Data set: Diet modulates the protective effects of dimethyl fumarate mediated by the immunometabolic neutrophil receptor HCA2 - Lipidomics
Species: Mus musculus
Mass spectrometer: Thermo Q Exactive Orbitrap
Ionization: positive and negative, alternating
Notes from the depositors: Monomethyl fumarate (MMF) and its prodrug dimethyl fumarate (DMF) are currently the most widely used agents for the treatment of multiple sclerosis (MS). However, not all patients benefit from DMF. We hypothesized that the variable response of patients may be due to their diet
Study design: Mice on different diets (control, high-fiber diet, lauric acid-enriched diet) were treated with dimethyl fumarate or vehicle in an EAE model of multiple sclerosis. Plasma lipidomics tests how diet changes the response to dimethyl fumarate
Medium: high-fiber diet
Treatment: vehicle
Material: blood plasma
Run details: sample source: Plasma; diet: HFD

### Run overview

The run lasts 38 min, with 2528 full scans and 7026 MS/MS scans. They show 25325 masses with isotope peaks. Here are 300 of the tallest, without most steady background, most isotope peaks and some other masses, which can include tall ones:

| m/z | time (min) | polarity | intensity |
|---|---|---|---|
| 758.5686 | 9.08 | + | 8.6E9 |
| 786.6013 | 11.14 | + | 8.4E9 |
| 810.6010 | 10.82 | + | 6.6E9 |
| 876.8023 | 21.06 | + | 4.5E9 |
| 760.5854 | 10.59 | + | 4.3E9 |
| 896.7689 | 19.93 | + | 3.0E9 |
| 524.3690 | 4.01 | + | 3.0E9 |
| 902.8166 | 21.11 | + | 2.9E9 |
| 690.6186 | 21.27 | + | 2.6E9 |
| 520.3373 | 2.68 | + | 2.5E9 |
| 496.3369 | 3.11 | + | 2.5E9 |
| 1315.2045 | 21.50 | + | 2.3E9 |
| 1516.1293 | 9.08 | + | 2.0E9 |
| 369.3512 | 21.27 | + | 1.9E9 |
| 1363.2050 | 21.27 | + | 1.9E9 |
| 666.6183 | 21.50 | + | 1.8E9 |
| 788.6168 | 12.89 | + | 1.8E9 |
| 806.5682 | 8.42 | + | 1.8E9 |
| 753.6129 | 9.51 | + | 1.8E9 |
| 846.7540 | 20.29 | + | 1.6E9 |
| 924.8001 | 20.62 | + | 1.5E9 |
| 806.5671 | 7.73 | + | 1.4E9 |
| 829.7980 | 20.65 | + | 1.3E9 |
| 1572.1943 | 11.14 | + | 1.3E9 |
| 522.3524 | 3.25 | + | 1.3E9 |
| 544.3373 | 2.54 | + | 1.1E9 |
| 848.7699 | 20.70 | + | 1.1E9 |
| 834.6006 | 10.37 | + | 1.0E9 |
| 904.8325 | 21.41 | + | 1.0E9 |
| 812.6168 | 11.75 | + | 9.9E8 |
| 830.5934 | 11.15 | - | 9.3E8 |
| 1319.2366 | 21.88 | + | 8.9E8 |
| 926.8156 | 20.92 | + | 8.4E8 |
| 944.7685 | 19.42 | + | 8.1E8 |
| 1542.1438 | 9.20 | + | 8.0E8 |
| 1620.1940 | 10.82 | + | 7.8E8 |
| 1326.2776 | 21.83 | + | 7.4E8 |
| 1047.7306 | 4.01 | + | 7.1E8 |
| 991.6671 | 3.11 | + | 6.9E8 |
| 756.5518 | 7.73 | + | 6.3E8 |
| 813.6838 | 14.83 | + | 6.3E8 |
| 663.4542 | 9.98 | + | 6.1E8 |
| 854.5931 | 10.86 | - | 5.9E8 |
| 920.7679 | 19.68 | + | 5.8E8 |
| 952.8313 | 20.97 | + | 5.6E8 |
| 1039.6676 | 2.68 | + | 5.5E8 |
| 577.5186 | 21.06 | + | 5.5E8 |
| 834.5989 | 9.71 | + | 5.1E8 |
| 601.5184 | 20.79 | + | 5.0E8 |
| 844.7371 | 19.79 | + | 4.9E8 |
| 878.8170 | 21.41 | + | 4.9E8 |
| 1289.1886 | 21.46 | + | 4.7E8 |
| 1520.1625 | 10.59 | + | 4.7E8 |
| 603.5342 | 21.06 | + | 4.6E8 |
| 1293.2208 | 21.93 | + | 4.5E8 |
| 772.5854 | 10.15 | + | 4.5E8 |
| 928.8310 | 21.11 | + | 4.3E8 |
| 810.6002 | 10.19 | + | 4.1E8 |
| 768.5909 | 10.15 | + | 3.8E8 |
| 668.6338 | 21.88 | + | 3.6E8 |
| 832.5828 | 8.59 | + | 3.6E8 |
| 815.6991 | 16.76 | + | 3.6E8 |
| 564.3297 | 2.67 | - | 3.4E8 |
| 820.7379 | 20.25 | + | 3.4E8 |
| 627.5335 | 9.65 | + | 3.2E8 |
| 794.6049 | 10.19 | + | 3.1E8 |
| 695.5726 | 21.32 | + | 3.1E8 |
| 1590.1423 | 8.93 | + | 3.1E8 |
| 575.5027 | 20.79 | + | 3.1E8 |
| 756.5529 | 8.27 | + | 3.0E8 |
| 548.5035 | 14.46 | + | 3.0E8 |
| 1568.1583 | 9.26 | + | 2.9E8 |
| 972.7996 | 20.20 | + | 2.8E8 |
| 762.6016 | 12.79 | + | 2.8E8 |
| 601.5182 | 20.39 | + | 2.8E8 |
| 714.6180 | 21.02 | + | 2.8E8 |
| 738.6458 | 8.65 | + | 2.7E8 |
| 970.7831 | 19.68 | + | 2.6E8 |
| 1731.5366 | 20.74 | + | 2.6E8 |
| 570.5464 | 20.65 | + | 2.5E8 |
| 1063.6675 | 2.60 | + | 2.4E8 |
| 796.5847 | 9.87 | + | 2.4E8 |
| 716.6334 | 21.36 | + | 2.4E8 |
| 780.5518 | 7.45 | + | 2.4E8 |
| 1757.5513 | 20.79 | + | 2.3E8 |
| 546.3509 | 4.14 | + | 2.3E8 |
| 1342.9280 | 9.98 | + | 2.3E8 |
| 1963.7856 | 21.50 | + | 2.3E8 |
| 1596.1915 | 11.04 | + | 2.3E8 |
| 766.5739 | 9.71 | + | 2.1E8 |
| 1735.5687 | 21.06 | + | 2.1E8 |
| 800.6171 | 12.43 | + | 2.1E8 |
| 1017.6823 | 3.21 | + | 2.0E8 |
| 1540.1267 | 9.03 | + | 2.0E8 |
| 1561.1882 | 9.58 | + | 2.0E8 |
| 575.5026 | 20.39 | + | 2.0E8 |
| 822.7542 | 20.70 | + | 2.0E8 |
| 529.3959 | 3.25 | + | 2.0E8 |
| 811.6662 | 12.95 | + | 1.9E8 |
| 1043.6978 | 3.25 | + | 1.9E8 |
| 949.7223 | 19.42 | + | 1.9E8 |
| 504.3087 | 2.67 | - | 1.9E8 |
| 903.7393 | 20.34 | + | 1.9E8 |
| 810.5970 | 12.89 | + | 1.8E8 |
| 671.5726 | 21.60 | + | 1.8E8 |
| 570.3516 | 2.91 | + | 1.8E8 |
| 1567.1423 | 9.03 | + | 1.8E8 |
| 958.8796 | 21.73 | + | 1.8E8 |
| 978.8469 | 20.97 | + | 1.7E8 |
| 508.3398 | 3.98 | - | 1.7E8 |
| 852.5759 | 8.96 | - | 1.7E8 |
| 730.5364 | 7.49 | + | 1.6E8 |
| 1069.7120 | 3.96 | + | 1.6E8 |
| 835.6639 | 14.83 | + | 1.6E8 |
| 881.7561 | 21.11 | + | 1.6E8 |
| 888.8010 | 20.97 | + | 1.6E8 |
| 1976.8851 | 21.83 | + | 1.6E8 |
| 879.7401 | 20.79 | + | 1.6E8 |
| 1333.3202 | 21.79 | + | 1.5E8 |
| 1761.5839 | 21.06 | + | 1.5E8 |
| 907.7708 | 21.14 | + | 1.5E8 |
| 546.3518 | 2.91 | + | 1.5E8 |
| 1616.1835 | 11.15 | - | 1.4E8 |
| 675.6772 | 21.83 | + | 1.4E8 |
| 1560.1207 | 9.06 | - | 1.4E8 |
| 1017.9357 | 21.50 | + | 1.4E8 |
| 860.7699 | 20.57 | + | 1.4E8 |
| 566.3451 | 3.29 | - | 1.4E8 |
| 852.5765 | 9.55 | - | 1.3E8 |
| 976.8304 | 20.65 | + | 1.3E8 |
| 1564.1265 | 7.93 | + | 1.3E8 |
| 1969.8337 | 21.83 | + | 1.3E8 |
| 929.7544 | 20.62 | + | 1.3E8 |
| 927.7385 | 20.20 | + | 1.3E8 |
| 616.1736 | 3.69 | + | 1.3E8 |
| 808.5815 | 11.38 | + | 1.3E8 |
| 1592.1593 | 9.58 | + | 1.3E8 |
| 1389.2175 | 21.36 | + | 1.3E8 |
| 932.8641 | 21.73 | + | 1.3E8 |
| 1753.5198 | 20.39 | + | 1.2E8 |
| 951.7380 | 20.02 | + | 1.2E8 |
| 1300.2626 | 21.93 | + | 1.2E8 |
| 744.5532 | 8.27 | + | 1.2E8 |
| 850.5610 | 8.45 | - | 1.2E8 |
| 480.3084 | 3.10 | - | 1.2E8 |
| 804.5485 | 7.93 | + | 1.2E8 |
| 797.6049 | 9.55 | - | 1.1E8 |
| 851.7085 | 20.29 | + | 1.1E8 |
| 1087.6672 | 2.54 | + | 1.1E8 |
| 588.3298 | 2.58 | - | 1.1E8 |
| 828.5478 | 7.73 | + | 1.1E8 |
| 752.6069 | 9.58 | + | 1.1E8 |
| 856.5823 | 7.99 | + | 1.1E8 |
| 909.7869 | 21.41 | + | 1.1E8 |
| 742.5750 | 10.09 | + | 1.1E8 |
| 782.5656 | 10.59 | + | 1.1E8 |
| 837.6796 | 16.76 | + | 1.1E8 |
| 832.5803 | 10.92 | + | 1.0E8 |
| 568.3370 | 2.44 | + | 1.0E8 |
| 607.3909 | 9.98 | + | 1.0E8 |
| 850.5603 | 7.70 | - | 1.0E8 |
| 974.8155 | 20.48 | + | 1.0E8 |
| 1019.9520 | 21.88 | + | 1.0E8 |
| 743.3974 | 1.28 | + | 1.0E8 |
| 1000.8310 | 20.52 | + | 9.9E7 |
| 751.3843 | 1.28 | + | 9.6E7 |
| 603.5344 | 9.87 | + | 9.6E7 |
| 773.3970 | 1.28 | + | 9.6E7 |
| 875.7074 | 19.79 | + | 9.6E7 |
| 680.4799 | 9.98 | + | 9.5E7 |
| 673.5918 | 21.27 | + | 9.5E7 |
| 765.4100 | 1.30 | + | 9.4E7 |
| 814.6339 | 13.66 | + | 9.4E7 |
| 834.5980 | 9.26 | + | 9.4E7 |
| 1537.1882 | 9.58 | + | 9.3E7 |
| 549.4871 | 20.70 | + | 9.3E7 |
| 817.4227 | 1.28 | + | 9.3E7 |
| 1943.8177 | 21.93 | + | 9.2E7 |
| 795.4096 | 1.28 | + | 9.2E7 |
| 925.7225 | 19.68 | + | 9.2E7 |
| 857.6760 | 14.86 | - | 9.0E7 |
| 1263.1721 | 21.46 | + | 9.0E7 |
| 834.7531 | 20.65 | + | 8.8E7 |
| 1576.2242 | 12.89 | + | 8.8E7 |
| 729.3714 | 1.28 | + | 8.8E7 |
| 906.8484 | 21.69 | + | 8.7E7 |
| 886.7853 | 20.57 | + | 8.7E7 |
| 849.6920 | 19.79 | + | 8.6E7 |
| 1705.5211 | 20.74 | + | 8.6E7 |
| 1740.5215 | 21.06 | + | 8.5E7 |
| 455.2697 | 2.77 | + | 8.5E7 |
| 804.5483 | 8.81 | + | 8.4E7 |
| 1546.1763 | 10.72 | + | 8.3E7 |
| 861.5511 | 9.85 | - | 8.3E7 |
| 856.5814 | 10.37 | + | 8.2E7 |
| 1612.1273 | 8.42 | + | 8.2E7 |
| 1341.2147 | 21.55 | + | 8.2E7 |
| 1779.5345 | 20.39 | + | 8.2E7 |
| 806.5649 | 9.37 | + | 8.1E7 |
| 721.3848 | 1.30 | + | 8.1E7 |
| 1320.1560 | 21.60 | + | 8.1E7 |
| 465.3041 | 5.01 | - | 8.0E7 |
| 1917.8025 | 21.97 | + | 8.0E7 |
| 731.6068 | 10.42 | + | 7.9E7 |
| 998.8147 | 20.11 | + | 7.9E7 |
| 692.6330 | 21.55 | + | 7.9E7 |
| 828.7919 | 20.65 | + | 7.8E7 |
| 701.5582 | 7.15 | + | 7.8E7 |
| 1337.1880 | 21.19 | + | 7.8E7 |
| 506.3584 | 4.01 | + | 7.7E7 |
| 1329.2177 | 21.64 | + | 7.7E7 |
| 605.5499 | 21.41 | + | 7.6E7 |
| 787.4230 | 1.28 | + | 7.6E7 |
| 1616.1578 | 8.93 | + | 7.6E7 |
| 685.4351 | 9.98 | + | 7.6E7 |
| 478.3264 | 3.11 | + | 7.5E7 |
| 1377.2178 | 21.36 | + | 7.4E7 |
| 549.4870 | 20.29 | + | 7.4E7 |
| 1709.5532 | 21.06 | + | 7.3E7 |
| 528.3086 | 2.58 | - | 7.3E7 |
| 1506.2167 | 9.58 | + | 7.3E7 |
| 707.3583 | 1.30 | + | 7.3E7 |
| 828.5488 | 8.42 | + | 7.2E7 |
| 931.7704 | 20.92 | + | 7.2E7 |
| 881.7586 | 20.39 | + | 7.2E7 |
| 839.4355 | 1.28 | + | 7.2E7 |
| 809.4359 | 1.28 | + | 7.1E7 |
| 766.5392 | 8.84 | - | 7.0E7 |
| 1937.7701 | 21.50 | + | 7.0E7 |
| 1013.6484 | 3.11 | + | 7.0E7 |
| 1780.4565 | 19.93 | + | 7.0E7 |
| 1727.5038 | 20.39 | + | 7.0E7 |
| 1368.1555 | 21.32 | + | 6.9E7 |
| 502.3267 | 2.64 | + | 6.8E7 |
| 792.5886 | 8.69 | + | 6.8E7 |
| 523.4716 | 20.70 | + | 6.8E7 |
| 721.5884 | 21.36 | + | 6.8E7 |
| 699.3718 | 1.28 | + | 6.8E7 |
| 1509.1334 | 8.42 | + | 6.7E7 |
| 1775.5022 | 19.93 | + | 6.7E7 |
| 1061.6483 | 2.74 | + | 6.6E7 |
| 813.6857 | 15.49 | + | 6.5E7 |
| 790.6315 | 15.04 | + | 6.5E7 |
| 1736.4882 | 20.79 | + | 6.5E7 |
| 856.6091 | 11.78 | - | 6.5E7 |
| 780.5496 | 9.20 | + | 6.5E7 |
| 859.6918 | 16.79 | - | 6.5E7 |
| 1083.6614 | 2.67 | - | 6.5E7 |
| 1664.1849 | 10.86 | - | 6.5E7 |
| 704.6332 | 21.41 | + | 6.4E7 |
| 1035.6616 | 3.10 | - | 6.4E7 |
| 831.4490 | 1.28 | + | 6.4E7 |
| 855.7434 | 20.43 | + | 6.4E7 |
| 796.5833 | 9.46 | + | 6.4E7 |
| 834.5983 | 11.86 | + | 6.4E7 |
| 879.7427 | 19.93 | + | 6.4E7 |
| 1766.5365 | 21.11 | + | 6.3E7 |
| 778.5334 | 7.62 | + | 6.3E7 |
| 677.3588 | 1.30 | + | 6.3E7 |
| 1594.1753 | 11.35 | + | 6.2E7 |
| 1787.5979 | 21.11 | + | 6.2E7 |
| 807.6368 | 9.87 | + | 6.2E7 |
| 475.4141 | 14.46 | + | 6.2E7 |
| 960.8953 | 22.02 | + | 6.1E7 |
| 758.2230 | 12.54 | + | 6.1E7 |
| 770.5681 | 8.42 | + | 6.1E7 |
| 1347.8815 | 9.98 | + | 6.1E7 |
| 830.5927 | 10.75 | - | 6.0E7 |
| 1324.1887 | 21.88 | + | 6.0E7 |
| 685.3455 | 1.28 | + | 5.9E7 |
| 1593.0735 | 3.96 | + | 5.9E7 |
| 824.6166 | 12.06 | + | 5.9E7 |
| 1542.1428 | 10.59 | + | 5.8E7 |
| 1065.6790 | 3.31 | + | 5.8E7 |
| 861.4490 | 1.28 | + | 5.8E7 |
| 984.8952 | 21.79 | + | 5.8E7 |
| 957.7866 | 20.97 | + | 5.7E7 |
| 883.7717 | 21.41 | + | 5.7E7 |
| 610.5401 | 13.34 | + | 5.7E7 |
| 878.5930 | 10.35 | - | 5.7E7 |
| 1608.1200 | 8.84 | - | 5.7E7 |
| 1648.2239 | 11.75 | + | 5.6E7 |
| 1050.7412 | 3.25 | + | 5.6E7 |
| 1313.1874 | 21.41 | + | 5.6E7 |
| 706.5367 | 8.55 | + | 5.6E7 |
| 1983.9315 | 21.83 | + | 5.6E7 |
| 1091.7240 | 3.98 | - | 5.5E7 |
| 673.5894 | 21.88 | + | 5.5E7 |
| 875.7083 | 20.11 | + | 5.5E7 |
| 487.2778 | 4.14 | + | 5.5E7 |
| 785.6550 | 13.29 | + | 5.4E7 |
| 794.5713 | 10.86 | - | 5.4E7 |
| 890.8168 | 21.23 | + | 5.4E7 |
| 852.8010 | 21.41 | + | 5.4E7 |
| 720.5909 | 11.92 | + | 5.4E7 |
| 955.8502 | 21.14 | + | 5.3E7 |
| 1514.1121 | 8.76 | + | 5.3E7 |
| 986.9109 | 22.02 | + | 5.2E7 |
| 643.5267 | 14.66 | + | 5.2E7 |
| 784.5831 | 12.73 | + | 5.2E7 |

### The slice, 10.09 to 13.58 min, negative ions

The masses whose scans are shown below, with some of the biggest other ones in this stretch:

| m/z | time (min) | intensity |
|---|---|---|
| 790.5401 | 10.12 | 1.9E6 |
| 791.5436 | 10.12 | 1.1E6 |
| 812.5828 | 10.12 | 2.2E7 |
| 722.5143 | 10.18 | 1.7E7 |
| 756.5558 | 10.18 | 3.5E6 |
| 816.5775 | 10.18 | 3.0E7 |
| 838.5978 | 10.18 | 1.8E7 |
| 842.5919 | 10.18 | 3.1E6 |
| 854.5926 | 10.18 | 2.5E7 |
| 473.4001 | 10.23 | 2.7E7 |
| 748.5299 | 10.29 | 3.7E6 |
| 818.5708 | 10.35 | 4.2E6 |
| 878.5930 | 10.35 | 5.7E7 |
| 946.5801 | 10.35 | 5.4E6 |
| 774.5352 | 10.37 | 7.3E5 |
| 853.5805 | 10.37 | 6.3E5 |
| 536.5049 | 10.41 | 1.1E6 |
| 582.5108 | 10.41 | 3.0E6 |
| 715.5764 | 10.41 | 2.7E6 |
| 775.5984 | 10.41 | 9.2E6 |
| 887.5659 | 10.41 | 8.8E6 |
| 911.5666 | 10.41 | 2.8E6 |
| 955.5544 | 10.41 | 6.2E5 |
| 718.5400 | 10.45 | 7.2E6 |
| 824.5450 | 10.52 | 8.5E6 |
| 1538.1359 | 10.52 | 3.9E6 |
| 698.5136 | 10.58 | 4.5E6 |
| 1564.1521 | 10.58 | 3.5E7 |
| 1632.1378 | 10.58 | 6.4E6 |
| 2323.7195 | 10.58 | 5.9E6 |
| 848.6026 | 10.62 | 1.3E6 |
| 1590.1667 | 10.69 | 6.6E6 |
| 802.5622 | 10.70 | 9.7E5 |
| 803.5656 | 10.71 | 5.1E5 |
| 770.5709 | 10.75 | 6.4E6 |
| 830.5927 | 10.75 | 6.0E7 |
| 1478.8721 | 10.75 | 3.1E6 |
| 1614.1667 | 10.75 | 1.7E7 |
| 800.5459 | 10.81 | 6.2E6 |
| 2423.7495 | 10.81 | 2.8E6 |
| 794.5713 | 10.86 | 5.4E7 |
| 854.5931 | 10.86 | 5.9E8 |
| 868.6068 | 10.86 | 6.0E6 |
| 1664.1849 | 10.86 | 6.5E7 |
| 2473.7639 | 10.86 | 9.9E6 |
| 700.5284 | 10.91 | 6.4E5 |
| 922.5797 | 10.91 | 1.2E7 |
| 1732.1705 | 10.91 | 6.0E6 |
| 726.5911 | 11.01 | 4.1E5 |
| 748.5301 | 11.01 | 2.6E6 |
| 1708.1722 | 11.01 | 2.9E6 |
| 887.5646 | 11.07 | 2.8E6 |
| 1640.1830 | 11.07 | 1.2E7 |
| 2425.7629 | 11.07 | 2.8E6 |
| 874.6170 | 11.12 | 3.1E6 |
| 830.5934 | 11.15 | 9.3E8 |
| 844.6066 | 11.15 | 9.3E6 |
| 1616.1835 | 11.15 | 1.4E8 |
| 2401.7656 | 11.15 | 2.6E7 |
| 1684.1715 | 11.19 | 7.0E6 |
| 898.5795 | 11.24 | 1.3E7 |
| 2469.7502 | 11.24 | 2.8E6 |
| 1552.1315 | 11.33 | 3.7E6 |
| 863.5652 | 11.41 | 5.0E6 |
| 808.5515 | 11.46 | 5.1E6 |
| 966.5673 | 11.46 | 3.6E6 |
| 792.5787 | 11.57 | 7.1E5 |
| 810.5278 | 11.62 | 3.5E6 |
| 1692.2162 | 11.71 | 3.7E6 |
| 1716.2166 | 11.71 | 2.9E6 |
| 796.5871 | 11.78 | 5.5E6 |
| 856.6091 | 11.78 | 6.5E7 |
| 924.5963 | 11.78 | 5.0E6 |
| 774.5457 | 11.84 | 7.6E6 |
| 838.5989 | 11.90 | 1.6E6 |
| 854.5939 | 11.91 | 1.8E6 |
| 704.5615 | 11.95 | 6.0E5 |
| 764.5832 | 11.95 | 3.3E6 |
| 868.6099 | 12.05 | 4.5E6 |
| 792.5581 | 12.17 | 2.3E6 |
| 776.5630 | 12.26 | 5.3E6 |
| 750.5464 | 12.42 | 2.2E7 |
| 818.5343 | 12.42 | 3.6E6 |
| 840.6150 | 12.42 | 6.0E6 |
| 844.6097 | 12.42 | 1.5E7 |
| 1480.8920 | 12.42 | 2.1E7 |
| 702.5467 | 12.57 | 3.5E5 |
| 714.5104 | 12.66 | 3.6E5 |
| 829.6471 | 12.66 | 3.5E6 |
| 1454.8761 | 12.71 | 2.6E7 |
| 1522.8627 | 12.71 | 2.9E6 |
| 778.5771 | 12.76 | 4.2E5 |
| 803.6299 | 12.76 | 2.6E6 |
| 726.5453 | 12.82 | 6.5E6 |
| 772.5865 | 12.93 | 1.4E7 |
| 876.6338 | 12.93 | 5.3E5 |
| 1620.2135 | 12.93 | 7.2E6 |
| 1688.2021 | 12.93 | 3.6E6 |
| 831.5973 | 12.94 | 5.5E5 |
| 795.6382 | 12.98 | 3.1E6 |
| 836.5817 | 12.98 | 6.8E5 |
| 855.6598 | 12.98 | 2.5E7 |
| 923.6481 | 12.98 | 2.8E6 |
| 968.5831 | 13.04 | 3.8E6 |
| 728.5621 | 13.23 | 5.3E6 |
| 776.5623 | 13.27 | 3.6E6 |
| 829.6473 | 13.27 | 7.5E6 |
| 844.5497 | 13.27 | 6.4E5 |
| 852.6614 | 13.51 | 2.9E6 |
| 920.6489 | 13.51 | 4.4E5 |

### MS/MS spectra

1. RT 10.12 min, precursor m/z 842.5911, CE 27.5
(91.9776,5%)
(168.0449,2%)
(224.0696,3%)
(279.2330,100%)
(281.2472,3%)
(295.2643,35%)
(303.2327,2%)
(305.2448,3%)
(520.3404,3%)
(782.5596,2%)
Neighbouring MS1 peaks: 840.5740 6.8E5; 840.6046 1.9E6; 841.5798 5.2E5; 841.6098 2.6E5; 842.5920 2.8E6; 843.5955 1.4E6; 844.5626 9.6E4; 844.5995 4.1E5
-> C46H85NO10P-; most likely C45H84NO8P as [M+HCOO]-. No structure assigned. Estimated probability 0.90. Class: Glycerophospholipids.
Peak formulas, by exact mass:
- 295.2643 C19H35O2-
- 279.2330 C18H31O2-

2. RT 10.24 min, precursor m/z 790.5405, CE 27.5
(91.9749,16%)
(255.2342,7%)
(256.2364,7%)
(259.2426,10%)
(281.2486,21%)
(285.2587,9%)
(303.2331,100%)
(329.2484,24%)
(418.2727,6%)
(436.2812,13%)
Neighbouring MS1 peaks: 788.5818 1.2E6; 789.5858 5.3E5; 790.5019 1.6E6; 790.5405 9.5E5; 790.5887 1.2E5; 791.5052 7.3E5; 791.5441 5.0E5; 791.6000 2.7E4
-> Likely the lipid PE 38:3 (C43H80NO8P, [M+Na-2H]-). This ion alone may not settle the call. Estimated probability 0.71. The spectrum may be mixed.
Peak formulas, by exact mass:
- 255.2342 C16H31O2-

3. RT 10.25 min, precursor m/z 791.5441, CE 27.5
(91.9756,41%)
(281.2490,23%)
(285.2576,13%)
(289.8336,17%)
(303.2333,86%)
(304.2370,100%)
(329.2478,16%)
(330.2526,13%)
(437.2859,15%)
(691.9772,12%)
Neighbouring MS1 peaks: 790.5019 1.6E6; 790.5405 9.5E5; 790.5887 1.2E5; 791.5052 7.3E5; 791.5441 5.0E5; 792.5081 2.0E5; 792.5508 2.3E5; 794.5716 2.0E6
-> Tentative composition C45H77NO8P-. The selected precursor is its M+1 isotope peak. Estimated probability 0.85. The spectrum may be mixed.

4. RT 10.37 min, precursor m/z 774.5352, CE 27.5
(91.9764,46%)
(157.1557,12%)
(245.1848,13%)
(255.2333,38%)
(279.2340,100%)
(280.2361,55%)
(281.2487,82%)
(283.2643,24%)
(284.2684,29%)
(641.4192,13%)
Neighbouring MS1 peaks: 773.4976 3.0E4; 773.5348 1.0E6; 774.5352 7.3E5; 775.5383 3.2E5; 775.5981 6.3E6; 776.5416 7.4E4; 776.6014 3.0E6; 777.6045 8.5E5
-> Tentative composition C42H78O10P-.

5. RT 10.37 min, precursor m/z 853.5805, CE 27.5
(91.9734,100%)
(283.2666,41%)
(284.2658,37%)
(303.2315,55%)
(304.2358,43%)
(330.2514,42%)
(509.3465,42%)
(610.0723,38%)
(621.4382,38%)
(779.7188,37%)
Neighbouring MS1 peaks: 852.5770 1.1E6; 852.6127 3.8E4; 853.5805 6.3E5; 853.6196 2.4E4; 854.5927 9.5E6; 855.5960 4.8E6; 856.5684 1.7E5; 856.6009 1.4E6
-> Tentative composition C47H83NO10P-. The selected precursor is its M+1 isotope peak.

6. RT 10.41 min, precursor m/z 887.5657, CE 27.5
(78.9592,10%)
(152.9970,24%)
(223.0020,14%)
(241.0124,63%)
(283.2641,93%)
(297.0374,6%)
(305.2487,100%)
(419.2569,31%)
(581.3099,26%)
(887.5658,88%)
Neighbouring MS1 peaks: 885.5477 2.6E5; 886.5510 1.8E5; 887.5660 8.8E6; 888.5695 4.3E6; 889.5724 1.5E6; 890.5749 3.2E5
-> Level 3: PI 18:0_20:3 | C47H85O13P | [M-H]-.
Peak formulas, by exact mass:
- 887.5658 C47H84O13P- (precursor)
- 581.3099 C27H50O11P-
- 419.2569 C21H40O6P-
- 305.2487 C20H33O2-
- 283.2641 C18H35O2-
- 241.0124 C6H10O8P-
- 223.0020 C6H8O7P-
- 152.9970 C3H6O5P-
- 78.9592 O3P-

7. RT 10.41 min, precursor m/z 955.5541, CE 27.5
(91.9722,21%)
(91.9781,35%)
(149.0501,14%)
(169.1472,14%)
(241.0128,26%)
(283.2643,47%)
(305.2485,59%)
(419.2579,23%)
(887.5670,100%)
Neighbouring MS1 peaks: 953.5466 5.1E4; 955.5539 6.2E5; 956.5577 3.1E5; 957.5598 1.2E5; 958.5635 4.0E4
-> Elutes with scan 6, and the two masses fit one molecule, C47H85O13P, as [M-H]- there and [M-H+HCOONa]- here. Likely the lipid PI 38:3 (C47H85O13P, [M-H+HCOONa]-). This ion alone may not settle the call. Estimated probability 0.78.
Peak formulas, by exact mass:
- 283.2643 C18H35O2-

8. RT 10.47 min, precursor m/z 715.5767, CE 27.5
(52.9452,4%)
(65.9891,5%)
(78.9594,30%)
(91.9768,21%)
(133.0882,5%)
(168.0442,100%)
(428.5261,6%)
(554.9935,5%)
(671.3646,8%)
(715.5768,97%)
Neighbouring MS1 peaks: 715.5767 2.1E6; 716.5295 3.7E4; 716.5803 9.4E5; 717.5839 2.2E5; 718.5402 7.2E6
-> Likely the lipid SM 35:1;O2 (C40H81N2O6P, [M-H]-). Estimated probability 0.88.
Peak formulas, by exact mass:
- 715.5768 C40H80N2O6P- (precursor)
- 168.0442 C4H11NO4P-
- 78.9594 O3P-

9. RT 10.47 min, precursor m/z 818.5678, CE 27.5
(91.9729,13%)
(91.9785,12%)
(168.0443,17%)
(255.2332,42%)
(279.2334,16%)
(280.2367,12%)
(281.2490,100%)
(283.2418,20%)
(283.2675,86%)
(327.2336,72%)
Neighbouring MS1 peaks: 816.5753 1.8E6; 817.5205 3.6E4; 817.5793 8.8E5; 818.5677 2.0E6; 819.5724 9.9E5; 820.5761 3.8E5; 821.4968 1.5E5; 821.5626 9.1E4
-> C47H81NO8P-; most likely C47H82NO8P as [M-H]-. No structure assigned. Estimated probability 0.93. Class: Glycerophospholipids.
Chance of each structure for C47H82NO8P [M-H]-:
- CCC=CCC=CCC=CCC=CCC=CCC=CCCC(=O)OC(COC(=O)CCCCCCCCCCCCCCCCC)COP(=O)(O)OCCN(C)C: 18%
- CCC=CCC=CCC=CCC=CCC=CCC=CCCC(=O)OCC(COP(=O)(O)OCCN(C)C)OC(=O)CCCCCCCCCCCCCCCCC: 18%
- not listed: 64%
Peak formulas, by exact mass:
- 283.2675 C18H35O2-
- 283.2418 C21H31-
- 281.2490 C18H33O2-
- 279.2334 C18H31O2-
- 255.2332 C16H31O2-
- 168.0443 C4H11NO4P-

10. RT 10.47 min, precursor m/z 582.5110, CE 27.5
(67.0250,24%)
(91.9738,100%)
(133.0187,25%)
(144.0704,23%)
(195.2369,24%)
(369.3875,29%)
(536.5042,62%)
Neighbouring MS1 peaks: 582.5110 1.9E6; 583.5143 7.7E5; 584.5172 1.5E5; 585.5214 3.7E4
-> Tentative composition C35H68NO5-.

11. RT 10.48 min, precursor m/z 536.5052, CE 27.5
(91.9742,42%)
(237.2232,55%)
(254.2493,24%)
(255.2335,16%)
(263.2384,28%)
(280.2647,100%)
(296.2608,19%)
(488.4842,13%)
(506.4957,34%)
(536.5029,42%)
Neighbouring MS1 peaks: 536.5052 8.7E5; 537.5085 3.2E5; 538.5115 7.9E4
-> Comes out with scan 10, which has this ion among its fragments, so it may be a piece broken off in the ion source. Going by this scan only: [M-H]- of Cer 34:1;O2, C34H67NO3; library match, given at the level the spectrum supports.
Peak formulas, by exact mass:
- 536.5029 C34H66NO3- (precursor)
- 506.4957 C33H64NO2- loss of CH2O
- 488.4842 C33H62NO- loss of CH4O2
- 296.2608 C18H34NO2-
- 280.2647 C18H34NO-
- 263.2384 C18H31O-
- 255.2335 C16H31O2-
- 254.2493 C16H32NO-
- 237.2232 C16H29O-

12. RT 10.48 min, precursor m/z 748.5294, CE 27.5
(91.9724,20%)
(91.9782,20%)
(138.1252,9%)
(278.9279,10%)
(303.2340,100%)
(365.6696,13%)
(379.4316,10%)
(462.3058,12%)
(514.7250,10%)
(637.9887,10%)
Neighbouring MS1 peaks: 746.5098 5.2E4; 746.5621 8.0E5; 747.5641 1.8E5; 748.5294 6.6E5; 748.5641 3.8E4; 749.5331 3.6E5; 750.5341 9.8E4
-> C43H75NO7P-; most likely C43H76NO7P as [M-H]-. No structure assigned. Estimated probability 0.74. Class: Glycerophospholipids.
Peak formulas, by exact mass:
- 379.4316 C27H55-
- 303.2340 C20H31O2-

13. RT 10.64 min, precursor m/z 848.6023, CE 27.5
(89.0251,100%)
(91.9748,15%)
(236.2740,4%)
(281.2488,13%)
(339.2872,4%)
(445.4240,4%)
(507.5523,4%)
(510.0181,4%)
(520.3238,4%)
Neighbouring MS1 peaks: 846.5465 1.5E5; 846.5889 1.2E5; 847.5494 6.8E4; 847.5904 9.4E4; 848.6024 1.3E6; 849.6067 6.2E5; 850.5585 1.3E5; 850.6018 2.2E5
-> Tentative composition C45H87NO11P-. This ion alone may not settle the call. Estimated probability 0.89.
Peak formulas, by exact mass:
- 507.5523 C35H71O-
- 445.4240 C27H57O4-
- 281.2488 C18H33O2-
- 89.0251 C3H5O3-

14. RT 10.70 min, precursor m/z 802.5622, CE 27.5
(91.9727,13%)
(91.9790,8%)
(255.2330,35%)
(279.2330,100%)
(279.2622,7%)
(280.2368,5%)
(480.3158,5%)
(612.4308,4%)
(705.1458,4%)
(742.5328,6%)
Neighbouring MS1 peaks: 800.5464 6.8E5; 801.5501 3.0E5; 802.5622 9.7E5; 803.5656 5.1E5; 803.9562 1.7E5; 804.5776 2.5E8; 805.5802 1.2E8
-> A weak lead: PC 34:2, C42H80NO8P, [M+HCOO]-. Estimated probability 0.51.
Peak formulas, by exact mass:
- 612.4308 C30H63NO9P-
- 279.2330 C18H31O2-
- 255.2330 C16H31O2-

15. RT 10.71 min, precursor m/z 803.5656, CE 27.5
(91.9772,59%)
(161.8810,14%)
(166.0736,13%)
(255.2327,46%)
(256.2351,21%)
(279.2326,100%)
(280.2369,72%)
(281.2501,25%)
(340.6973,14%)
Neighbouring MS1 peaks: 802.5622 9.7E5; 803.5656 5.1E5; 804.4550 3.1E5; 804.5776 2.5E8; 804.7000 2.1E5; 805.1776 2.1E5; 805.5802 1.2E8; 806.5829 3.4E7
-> A weak lead: PC 34:2, C42H80NO8P, [M+HCOO]-. The selected precursor is its M+1 isotope peak. Estimated probability 0.56.

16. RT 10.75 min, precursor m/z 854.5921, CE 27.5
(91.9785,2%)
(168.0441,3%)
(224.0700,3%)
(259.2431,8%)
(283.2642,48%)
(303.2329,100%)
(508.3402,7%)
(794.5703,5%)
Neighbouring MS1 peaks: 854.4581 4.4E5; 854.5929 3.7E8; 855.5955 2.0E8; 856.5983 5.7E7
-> Fragments are those of a phosphatidylcholine. Mass fits PC 18:0_20:4, C46H84NO8P, as [M+HCOO]-.
Peak formulas, by exact mass:
- 794.5703 C45H81NO8P- loss of C2H4O2
- 508.3402 C25H51NO7P-
- 303.2329 C20H31O2-
- 283.2642 C18H35O2-
- 259.2431 C19H31-

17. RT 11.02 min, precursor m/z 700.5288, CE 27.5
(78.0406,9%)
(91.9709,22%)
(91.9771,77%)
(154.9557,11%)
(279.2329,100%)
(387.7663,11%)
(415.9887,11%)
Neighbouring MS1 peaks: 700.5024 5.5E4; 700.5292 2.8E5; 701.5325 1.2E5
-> Tentative composition C39H75NO7P-. A better scan would help confirm this. Some main peaks are unassigned, so the spectrum may be mixed.

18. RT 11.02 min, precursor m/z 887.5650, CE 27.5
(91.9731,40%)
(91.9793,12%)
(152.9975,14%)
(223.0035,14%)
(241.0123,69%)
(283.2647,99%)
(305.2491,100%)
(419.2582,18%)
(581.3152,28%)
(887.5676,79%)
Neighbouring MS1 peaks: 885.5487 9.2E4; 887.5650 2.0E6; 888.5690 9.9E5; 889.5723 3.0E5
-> [M-H]- of PI 18:0_20:3, C47H85O13P (rule-based lipid annotation).
Peak formulas, by exact mass:
- 887.5676 C47H84O13P- (precursor)
- 305.2491 C20H33O2-
- 283.2647 C18H35O2-
- 241.0123 C6H10O8P-
- 152.9975 C3H6O5P-

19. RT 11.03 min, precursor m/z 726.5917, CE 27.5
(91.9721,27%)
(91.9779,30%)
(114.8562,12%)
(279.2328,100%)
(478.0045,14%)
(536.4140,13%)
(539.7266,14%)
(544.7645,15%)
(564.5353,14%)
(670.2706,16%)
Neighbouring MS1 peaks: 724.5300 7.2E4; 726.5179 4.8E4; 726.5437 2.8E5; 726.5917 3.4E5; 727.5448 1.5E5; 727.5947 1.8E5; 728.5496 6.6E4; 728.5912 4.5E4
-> Tentative composition C42H80NO8-. Estimated probability 0.59.
Peak formulas, by exact mass:
- 564.5353 C36H70NO3-
- 536.4140 C28H58NO8-
- 279.2328 C18H31O2-

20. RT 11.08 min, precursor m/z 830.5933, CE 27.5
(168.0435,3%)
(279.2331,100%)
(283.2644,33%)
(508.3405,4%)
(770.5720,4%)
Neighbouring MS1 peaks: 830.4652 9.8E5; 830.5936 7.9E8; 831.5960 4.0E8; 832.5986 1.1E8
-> The fragments point to phosphatidylcholine: PC 18:0_18:2, C44H84NO8P, [M+HCOO]-.
Peak formulas, by exact mass:
- 770.5720 C43H81NO8P- loss of C2H4O2
- 283.2644 C18H35O2-
- 279.2331 C18H31O2-

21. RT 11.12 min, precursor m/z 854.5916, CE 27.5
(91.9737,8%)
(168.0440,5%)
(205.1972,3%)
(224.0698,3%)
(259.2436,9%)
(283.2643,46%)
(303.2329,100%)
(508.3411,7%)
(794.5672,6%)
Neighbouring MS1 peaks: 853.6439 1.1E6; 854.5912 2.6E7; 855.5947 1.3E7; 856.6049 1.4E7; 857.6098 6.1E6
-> Fragments are those of a phosphatidylcholine. Mass fits PC 18:0_20:4, C46H84NO8P, as [M+HCOO]-.
Peak formulas, by exact mass:
- 794.5672 C45H81NO8P- loss of C2H4O2
- 508.3411 C25H51NO7P-
- 303.2329 C20H31O2-
- 283.2643 C18H35O2-
- 259.2436 C19H31-
- 168.0440 C4H11NO4P-

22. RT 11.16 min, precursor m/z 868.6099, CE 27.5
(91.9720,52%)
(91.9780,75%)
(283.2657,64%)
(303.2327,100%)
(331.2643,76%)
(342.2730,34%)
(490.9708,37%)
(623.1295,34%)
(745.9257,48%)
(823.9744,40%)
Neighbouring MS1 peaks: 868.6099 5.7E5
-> Ion formula C48H87NO10P-; adduct and structure open. A better scan would help confirm this. Some main peaks are unassigned, so the spectrum may be mixed.

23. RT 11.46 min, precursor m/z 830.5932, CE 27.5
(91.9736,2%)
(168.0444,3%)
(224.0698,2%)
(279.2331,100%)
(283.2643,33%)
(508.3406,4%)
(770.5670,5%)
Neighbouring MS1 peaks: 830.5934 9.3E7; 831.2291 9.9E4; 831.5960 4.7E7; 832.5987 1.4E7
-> PC 18:0_18:2, C44H84NO8P, [M+HCOO]-; phosphatidylcholine by its class-specific fragments.
Peak formulas, by exact mass:
- 770.5670 C43H81NO8P- loss of C2H4O2
- 283.2643 C18H35O2-
- 279.2331 C18H31O2-

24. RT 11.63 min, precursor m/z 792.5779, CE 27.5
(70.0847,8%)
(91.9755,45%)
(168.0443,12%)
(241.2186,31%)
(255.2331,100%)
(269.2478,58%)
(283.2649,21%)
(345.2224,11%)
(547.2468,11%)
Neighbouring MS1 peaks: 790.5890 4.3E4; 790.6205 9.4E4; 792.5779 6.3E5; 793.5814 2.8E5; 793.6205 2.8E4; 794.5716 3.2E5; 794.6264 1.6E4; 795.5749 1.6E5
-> A weak lead: PC 33:0, C41H82NO8P, [M+HCOO]-. A better scan would help confirm this. Estimated probability 0.66.
Peak formulas, by exact mass:
- 283.2649 C18H35O2-
- 269.2478 C17H33O2-
- 255.2331 C16H31O2-
- 241.2186 C15H29O2-
- 168.0443 C4H11NO4P-

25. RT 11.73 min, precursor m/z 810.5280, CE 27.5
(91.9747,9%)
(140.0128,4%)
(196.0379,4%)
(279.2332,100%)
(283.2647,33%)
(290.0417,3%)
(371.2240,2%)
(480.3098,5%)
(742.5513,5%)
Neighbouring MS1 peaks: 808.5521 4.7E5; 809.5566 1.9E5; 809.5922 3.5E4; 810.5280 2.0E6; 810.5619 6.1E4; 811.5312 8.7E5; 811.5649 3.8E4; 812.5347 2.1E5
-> Tentative composition C44H77NO10P-. A better scan would help confirm this. Estimated probability 0.71.
Peak formulas, by exact mass:
- 480.3098 C23H47NO7P-
- 283.2647 C18H35O2-
- 279.2332 C18H31O2-

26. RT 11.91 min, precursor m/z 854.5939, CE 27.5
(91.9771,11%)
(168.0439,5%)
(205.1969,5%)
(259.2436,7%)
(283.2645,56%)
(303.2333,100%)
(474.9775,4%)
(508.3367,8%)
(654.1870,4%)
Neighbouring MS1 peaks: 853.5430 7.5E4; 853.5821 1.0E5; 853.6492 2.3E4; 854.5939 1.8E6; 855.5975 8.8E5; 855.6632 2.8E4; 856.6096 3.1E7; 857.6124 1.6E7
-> [M+HCOO]- of PC 38:4, C46H84NO8P. Estimated probability 0.98.
Peak formulas, by exact mass:
- 303.2333 C20H31O2-
- 283.2645 C18H35O2-
- 259.2436 C19H31-
- 205.1969 C15H25-
- 168.0439 C4H11NO4P-

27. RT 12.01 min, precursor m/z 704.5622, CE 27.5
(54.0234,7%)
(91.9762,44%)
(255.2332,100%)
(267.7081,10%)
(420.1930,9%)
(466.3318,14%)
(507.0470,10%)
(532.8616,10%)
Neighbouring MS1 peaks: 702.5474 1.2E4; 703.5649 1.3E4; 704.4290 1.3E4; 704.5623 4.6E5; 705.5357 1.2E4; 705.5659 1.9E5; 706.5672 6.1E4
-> C39H79NO7P-; most likely C39H80NO7P as [M-H]-. No structure assigned. Estimated probability 0.80.
Chance of each structure for C39H80NO7P [M-H]-:
- CCCCCCCCCCCCCCCCOCC(COP(=O)(O)OCCN(C)C)OC(=O)CCCCCCCCCCCCCCC (in silico): 6%
- not listed: 94%
Peak formulas, by exact mass:
- 466.3318 C23H49NO6P-
- 255.2332 C16H31O2-

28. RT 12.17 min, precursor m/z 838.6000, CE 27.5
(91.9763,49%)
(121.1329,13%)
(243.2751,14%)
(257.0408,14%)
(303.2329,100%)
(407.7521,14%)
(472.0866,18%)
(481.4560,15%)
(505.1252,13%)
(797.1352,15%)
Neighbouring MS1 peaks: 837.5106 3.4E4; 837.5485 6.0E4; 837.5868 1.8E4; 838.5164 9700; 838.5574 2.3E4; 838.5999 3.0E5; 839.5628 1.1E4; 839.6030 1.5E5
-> Tentative composition C47H85NO9P-. Estimated probability 0.71. Class: Glycerophospholipids. A better scan would help confirm this.
Peak formulas, by exact mass:
- 303.2329 C20H31O2-

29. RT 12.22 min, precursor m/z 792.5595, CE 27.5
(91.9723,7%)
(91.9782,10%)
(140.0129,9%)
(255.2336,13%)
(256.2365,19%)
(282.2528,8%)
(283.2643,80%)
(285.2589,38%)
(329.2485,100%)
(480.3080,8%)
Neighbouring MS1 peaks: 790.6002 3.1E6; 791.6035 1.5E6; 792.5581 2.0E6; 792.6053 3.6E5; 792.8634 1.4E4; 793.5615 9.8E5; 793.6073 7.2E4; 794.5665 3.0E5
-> C45H79NO8P-; most likely C45H80NO8P as [M-H]-. No structure assigned. Estimated probability 0.97. Class: Glycerophospholipids.
Peak formulas, by exact mass:
- 480.3080 C23H47NO7P-
- 329.2485 C22H33O2-
- 285.2589 C21H33-
- 283.2643 C18H35O2-
- 255.2336 C16H31O2-
- 140.0129 C2H7NO4P-

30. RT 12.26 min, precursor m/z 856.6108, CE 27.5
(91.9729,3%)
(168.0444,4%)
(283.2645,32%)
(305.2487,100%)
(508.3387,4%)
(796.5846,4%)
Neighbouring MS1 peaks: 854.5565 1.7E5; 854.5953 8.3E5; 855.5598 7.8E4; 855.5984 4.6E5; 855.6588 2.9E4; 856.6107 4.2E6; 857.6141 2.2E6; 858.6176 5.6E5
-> Fragments are those of a phosphatidylcholine. Mass fits PC 18:0_20:3, C46H86NO8P, as [M+HCOO]-.
Peak formulas, by exact mass:
- 796.5846 C45H83NO8P- loss of C2H4O2
- 508.3387 C25H51NO7P-
- 305.2487 C20H33O2-
- 283.2645 C18H35O2-

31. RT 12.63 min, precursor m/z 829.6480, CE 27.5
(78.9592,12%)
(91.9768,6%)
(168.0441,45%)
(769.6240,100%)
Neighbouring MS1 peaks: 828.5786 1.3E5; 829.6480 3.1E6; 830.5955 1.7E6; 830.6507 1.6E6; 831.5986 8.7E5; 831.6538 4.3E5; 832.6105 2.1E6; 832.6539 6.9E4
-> Fragments are those of a sphingomyelin. Mass fits SM 40:2;O2, C45H89N2O6P, as [M+HCOO]-.
Peak formulas, by exact mass:
- 769.6240 C44H86N2O6P- loss of C2H4O2
- 168.0441 C4H11NO4P-
- 78.9592 O3P-

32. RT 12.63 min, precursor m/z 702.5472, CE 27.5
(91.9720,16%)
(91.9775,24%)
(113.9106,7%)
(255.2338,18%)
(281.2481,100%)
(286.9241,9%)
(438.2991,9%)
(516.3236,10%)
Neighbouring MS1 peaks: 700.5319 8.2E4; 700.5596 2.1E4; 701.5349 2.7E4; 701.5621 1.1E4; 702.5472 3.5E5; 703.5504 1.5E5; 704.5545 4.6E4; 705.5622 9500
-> C39H77NO7P-; most likely C39H78NO7P as [M-H]-. No structure assigned. Estimated probability 0.85. Class: Glycerophospholipids.
Peak formulas, by exact mass:
- 438.2991 C21H45NO6P-
- 281.2481 C18H33O2-
- 255.2338 C16H31O2-

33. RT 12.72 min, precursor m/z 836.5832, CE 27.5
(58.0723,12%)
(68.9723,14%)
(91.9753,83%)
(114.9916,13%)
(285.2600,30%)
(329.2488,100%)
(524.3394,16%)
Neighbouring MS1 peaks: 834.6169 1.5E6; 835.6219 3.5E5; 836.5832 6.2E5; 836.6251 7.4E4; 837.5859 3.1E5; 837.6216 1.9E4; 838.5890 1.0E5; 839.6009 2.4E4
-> C47H83NO9P-; most likely C46H82NO7P as [M+HCOO]-. No structure assigned. A better scan would help confirm this. Estimated probability 0.75.
Peak formulas, by exact mass:
- 524.3394 C25H51NO8P-
- 329.2488 C22H33O2-
- 285.2600 C21H33-

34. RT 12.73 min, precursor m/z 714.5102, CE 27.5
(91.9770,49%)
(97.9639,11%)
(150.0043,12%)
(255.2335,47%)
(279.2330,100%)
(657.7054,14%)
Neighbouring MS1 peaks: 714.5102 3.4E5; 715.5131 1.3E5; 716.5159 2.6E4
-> C39H73NO8P-; most likely C39H74NO8P as [M-H]-. No structure assigned. Estimated probability 0.83. Class: Glycerophospholipids.
Peak formulas, by exact mass:
- 279.2330 C18H31O2-
- 255.2335 C16H31O2-

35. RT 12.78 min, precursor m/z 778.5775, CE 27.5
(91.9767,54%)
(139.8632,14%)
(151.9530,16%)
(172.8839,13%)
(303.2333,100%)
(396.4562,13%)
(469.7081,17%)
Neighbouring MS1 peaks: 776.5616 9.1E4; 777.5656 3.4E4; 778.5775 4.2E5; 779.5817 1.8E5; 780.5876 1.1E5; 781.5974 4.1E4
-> Tentative composition C45H81NO7P-.
Peak formulas, by exact mass:
- 396.4562 C27H58N-
- 303.2333 C20H31O2-

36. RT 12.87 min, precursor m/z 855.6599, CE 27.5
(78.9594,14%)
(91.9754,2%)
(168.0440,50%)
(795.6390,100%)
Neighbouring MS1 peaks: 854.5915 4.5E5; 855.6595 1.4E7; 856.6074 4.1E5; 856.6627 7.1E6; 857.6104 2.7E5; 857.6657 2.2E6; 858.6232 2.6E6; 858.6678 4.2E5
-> [M+HCOO]- of SM 42:3;O2, C47H91N2O6P (rule-based lipid annotation).
Peak formulas, by exact mass:
- 795.6390 C46H88N2O6P- loss of C2H4O2
- 168.0440 C4H11NO4P-
- 78.9594 O3P-

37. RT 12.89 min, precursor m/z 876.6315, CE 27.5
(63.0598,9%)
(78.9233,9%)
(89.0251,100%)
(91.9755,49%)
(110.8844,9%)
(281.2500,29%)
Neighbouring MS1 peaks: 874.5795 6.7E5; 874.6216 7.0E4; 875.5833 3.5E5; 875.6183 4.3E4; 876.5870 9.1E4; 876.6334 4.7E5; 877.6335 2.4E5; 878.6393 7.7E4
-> Tentative composition C47H91NO11P-. This ion alone may not settle the call. Estimated probability 0.67.
Peak formulas, by exact mass:
- 281.2500 C18H33O2-
- 89.0251 C3H5O3-

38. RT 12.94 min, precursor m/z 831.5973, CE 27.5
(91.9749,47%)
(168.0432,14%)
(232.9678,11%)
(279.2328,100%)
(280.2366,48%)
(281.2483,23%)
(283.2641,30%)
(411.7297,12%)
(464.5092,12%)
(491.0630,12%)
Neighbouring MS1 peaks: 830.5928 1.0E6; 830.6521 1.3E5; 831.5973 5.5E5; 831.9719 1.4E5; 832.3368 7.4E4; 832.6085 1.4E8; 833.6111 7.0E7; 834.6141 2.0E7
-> A weak lead: PC 36:2, C44H84NO8P, [M+HCOO]-. The selected precursor is its M+1 isotope peak. Estimated probability 0.53.

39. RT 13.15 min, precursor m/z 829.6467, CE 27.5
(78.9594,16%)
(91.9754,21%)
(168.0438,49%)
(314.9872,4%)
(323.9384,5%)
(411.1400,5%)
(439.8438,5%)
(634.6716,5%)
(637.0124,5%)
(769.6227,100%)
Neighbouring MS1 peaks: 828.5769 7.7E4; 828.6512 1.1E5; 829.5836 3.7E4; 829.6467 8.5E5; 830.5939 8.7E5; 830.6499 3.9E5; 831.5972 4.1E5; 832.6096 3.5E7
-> [M+HCOO]- of SM 40:2;O2, C45H89N2O6P (rule-based lipid annotation).
Peak formulas, by exact mass:
- 769.6227 C44H86N2O6P- loss of C2H4O2
- 168.0438 C4H11NO4P-
- 78.9594 O3P-

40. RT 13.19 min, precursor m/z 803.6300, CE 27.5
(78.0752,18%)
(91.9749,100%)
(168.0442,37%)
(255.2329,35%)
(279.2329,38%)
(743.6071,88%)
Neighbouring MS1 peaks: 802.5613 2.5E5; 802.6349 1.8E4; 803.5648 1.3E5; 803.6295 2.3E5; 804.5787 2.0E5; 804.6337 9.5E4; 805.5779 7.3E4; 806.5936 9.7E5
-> sphingomyelin; SM 38:1;O2; C43H87N2O6P; [M+HCOO]-.
Peak formulas, by exact mass:
- 743.6071 C42H84N2O6P- loss of C2H4O2
- 279.2329 C18H31O2-
- 255.2329 C16H31O2-
- 168.0442 C4H11NO4P-

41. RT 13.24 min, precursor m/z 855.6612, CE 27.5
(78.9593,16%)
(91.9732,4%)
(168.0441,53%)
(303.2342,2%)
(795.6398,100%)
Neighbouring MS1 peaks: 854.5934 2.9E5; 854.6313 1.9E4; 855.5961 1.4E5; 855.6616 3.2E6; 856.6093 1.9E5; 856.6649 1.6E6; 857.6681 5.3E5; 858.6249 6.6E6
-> Level 3: SM 42:3;O2 | C47H91N2O6P | [M+HCOO]-. Only the total of carbons and double bonds is known.
Peak formulas, by exact mass:
- 795.6398 C46H88N2O6P- loss of C2H4O2
- 168.0441 C4H11NO4P-
- 78.9593 O3P-

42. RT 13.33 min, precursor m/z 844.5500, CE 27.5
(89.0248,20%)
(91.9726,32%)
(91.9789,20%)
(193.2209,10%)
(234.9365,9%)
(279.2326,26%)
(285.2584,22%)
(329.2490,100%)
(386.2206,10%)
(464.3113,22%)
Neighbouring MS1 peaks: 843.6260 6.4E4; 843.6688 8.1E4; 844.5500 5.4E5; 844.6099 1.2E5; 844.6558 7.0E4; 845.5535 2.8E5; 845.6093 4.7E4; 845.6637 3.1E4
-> Small ions: 89.0248 C3H5O3-. No formula scored well. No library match.

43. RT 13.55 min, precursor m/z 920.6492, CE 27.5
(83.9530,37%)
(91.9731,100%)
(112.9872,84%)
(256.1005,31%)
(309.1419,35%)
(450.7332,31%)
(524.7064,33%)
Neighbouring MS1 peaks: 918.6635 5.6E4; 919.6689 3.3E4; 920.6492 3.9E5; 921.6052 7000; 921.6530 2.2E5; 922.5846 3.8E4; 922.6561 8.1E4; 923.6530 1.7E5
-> Tentative composition C50H89F3NO10-. This ion alone may not settle the call. Some main peaks are unassigned, so the spectrum may be mixed.

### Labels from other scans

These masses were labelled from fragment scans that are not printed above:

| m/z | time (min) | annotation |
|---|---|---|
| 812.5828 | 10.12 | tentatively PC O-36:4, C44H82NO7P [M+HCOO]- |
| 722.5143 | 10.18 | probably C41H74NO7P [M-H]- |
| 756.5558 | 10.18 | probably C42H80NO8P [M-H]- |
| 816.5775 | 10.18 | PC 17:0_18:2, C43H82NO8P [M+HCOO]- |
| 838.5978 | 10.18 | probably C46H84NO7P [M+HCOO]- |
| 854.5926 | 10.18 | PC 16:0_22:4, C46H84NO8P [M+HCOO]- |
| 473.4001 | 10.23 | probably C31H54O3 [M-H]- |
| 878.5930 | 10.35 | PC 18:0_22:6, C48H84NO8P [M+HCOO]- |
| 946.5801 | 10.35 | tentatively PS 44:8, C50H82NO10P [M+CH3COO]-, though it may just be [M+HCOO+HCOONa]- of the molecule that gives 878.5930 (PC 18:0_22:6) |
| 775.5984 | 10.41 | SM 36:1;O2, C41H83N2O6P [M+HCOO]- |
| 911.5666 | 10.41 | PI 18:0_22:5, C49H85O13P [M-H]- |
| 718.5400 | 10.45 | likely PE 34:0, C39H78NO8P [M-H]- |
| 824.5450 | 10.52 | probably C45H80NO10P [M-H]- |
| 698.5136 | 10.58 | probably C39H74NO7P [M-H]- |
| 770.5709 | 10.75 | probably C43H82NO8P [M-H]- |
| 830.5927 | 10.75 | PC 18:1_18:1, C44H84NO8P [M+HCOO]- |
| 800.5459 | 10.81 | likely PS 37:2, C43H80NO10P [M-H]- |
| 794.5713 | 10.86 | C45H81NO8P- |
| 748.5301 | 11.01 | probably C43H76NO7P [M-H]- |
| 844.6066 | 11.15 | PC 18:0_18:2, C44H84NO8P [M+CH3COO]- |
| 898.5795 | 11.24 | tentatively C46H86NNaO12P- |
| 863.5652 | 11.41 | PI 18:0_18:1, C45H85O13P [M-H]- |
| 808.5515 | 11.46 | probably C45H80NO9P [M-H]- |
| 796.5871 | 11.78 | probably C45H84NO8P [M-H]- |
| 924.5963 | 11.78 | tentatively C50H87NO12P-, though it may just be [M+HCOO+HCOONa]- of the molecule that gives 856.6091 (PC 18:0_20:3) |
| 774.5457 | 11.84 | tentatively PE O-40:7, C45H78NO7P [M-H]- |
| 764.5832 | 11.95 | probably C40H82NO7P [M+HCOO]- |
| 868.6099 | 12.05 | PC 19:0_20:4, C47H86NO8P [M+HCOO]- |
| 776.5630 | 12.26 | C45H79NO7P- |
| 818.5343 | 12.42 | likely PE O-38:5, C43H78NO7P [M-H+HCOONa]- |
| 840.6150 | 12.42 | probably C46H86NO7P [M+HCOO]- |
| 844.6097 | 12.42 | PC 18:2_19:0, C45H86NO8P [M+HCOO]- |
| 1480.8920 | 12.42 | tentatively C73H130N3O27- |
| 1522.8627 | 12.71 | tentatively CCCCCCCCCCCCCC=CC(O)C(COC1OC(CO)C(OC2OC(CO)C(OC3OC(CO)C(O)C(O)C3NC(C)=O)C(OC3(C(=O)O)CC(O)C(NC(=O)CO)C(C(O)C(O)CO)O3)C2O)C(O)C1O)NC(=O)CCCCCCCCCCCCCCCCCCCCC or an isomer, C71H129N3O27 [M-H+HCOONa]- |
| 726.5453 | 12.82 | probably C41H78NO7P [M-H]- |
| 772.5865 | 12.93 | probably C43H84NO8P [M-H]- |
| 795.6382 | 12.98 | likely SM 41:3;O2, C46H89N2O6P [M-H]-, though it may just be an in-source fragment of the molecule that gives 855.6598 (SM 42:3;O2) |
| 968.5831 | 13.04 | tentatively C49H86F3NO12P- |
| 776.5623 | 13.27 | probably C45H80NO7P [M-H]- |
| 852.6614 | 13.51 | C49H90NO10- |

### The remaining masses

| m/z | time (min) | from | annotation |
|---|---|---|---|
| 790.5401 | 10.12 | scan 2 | likely PE 38:3, C43H80NO8P [M+Na-2H]- (the spectrum may be mixed) |
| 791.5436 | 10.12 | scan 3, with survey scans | probably an isotope peak of 790.5401 |
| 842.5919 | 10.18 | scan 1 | probably C45H84NO8P [M+HCOO]- |
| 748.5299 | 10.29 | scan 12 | probably C43H76NO7P [M-H]- |
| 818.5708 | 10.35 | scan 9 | probably C47H82NO8P [M-H]- |
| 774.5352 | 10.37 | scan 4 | perhaps an isotope peak of C42H78O10P- |
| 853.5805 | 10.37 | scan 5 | perhaps an isotope peak of C47H83NO10P- |
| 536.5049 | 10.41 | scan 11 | putatively Cer 34:1;O2, C34H67NO3 [M-H]- |
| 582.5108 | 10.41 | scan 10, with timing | probably [M+HCOO]- of the molecule that gives 536.5049 (putatively Cer 34:1;O2) |
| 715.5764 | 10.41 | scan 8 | likely SM 35:1;O2, C40H81N2O6P [M-H]- |
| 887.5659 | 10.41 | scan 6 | PI 18:0_20:3, C47H85O13P [M-H]- |
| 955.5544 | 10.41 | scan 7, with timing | probably [M-H+HCOONa]- of the molecule that gives 887.5659 (PI 18:0_20:3) |
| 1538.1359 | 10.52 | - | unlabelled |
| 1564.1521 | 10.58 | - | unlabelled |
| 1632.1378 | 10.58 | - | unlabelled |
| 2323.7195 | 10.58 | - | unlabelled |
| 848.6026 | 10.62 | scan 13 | tentatively C45H87NO11P- |
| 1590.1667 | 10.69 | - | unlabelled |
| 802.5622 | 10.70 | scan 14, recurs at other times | tentatively PC 34:2, C42H80NO8P [M+HCOO]- (perhaps background, or a peak's tail) |
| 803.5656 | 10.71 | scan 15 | perhaps an isotope peak of C43H81NO10P- |
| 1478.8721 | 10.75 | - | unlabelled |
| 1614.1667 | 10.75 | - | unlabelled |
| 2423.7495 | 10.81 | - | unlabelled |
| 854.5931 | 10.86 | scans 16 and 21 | PC 18:0_20:4, C46H84NO8P [M+HCOO]- |
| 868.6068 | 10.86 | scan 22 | probably C48H87NO10P- (the spectrum may be mixed) |
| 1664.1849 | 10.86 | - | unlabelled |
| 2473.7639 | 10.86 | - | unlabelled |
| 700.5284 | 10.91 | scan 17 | tentatively C39H75NO7P- (the spectrum may be mixed) |
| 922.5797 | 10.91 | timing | probably [M+HCOO+HCOONa]- of the molecule that gives 854.5931 (PC 18:0_20:4) |
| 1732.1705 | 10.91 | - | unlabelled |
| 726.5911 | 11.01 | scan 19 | tentatively C42H80NO8- |
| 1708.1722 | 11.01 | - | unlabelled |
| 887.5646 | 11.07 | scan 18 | PI 18:0_20:3, C47H85O13P [M-H]- |
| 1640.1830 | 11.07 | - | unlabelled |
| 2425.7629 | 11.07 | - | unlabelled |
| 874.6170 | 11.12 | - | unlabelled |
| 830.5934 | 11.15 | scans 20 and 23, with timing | probably [M+HCOO]- of the molecule that gives 844.6066 (PC 18:0_18:2) |
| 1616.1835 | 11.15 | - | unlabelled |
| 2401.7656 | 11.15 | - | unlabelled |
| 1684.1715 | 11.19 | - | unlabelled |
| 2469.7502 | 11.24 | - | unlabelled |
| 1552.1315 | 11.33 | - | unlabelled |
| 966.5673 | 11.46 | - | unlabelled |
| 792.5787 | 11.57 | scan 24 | tentatively PC 33:0, C41H82NO8P [M+HCOO]- |
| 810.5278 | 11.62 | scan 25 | tentatively C44H77NO10P- |
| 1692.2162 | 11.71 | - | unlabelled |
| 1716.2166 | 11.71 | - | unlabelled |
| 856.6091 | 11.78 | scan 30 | PC 18:0_20:3, C46H86NO8P [M+HCOO]- |
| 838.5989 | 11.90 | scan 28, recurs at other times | tentatively C47H85NO9P- (perhaps background, or a peak's tail) |
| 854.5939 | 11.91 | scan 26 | PC 38:4, C46H84NO8P [M+HCOO]- |
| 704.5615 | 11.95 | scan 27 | probably C39H80NO7P [M-H]- |
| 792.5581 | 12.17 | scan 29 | probably C45H80NO8P [M-H]- |
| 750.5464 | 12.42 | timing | probably [M-H]- of the molecule that gives 818.5343 (likely PE O-38:5) |
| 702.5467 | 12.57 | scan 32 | probably C39H78NO7P [M-H]- |
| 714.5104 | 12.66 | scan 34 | probably C39H74NO8P [M-H]- |
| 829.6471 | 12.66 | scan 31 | SM 40:2;O2, C45H89N2O6P [M+HCOO]- |
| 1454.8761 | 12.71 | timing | probably [M-H]- of the molecule that gives 1522.8627 (C71H129N3O27) |
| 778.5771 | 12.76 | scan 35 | tentatively C45H81NO7P- |
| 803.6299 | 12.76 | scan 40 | SM 38:1;O2, C43H87N2O6P [M+HCOO]- |
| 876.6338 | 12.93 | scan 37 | tentatively C47H91NO11P- |
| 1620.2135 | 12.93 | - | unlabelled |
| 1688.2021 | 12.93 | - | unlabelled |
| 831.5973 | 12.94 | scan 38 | perhaps an isotope peak of C45H85NO10P- |
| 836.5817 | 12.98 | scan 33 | probably C46H82NO7P [M+HCOO]- |
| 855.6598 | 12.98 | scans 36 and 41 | SM 42:3;O2, C47H91N2O6P [M+HCOO]- |
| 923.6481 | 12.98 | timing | probably [M+HCOO+HCOONa]- of the molecule that gives 855.6598 (SM 42:3;O2) |
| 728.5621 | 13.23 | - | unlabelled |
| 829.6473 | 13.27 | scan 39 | SM 40:2;O2, C45H89N2O6P [M+HCOO]- |
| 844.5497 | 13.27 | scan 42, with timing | probably [M-H+HCOONa]- of the molecule that gives 776.5623 (C45H80NO7P) |
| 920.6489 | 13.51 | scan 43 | tentatively C50H89F3NO10- (the spectrum may be mixed) |

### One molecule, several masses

- At 10.41 min, 2 masses probably come from one molecule, PI 18:0_20:3 (C47H85O13P): 887.5659 [M-H]- and 955.5544 [M-H+HCOONa]-.
- At 10.41 min, 2 masses probably come from one molecule, putatively Cer 34:1;O2 (C34H67NO3): 536.5049 [M-H]- and 582.5108 [M+HCOO]-.
- At 10.86 min, 2 masses probably come from one molecule, PC 18:0_20:4 (C46H84NO8P): 854.5931 [M+HCOO]- and 922.5797 [M+HCOO+HCOONa]-.
- At 11.15 min, 2 masses probably come from one molecule, PC 18:0_18:2 (C44H84NO8P): 844.6066 [M+CH3COO]- and 830.5934 [M+HCOO]-.
- At 12.42 min, 2 masses probably come from one molecule, likely PE O-38:5 (C43H78NO7P): 818.5343 [M-H+HCOONa]- and 750.5464 [M-H]-.
- At 12.71 min, 2 masses probably come from one molecule, tentatively CCCCCCCCCCCCCC=CC(O)C(COC1OC(CO)C(OC2OC(CO)C(OC3OC(CO)C(O)C(O)C3NC(C)=O)C(OC3(C(=O)O)CC(O)C(NC(=O)CO)C(C(O)C(O)CO)O3)C2O)C(O)C1O)NC(=O)CCCCCCCCCCCCCCCCCCCCC or an isomer (C71H129N3O27): 1522.8627 [M-H+HCOONa]- and 1454.8761 [M-H]-.
- At 12.98 min, 2 masses probably come from one molecule, SM 42:3;O2 (C47H91N2O6P): 855.6598 [M+HCOO]- and 923.6481 [M+HCOO+HCOONa]-.
- At 13.27 min, 2 masses probably come from one molecule, C45H80NO7P: 776.5623 [M-H]- and 844.5497 [M-H+HCOONa]-.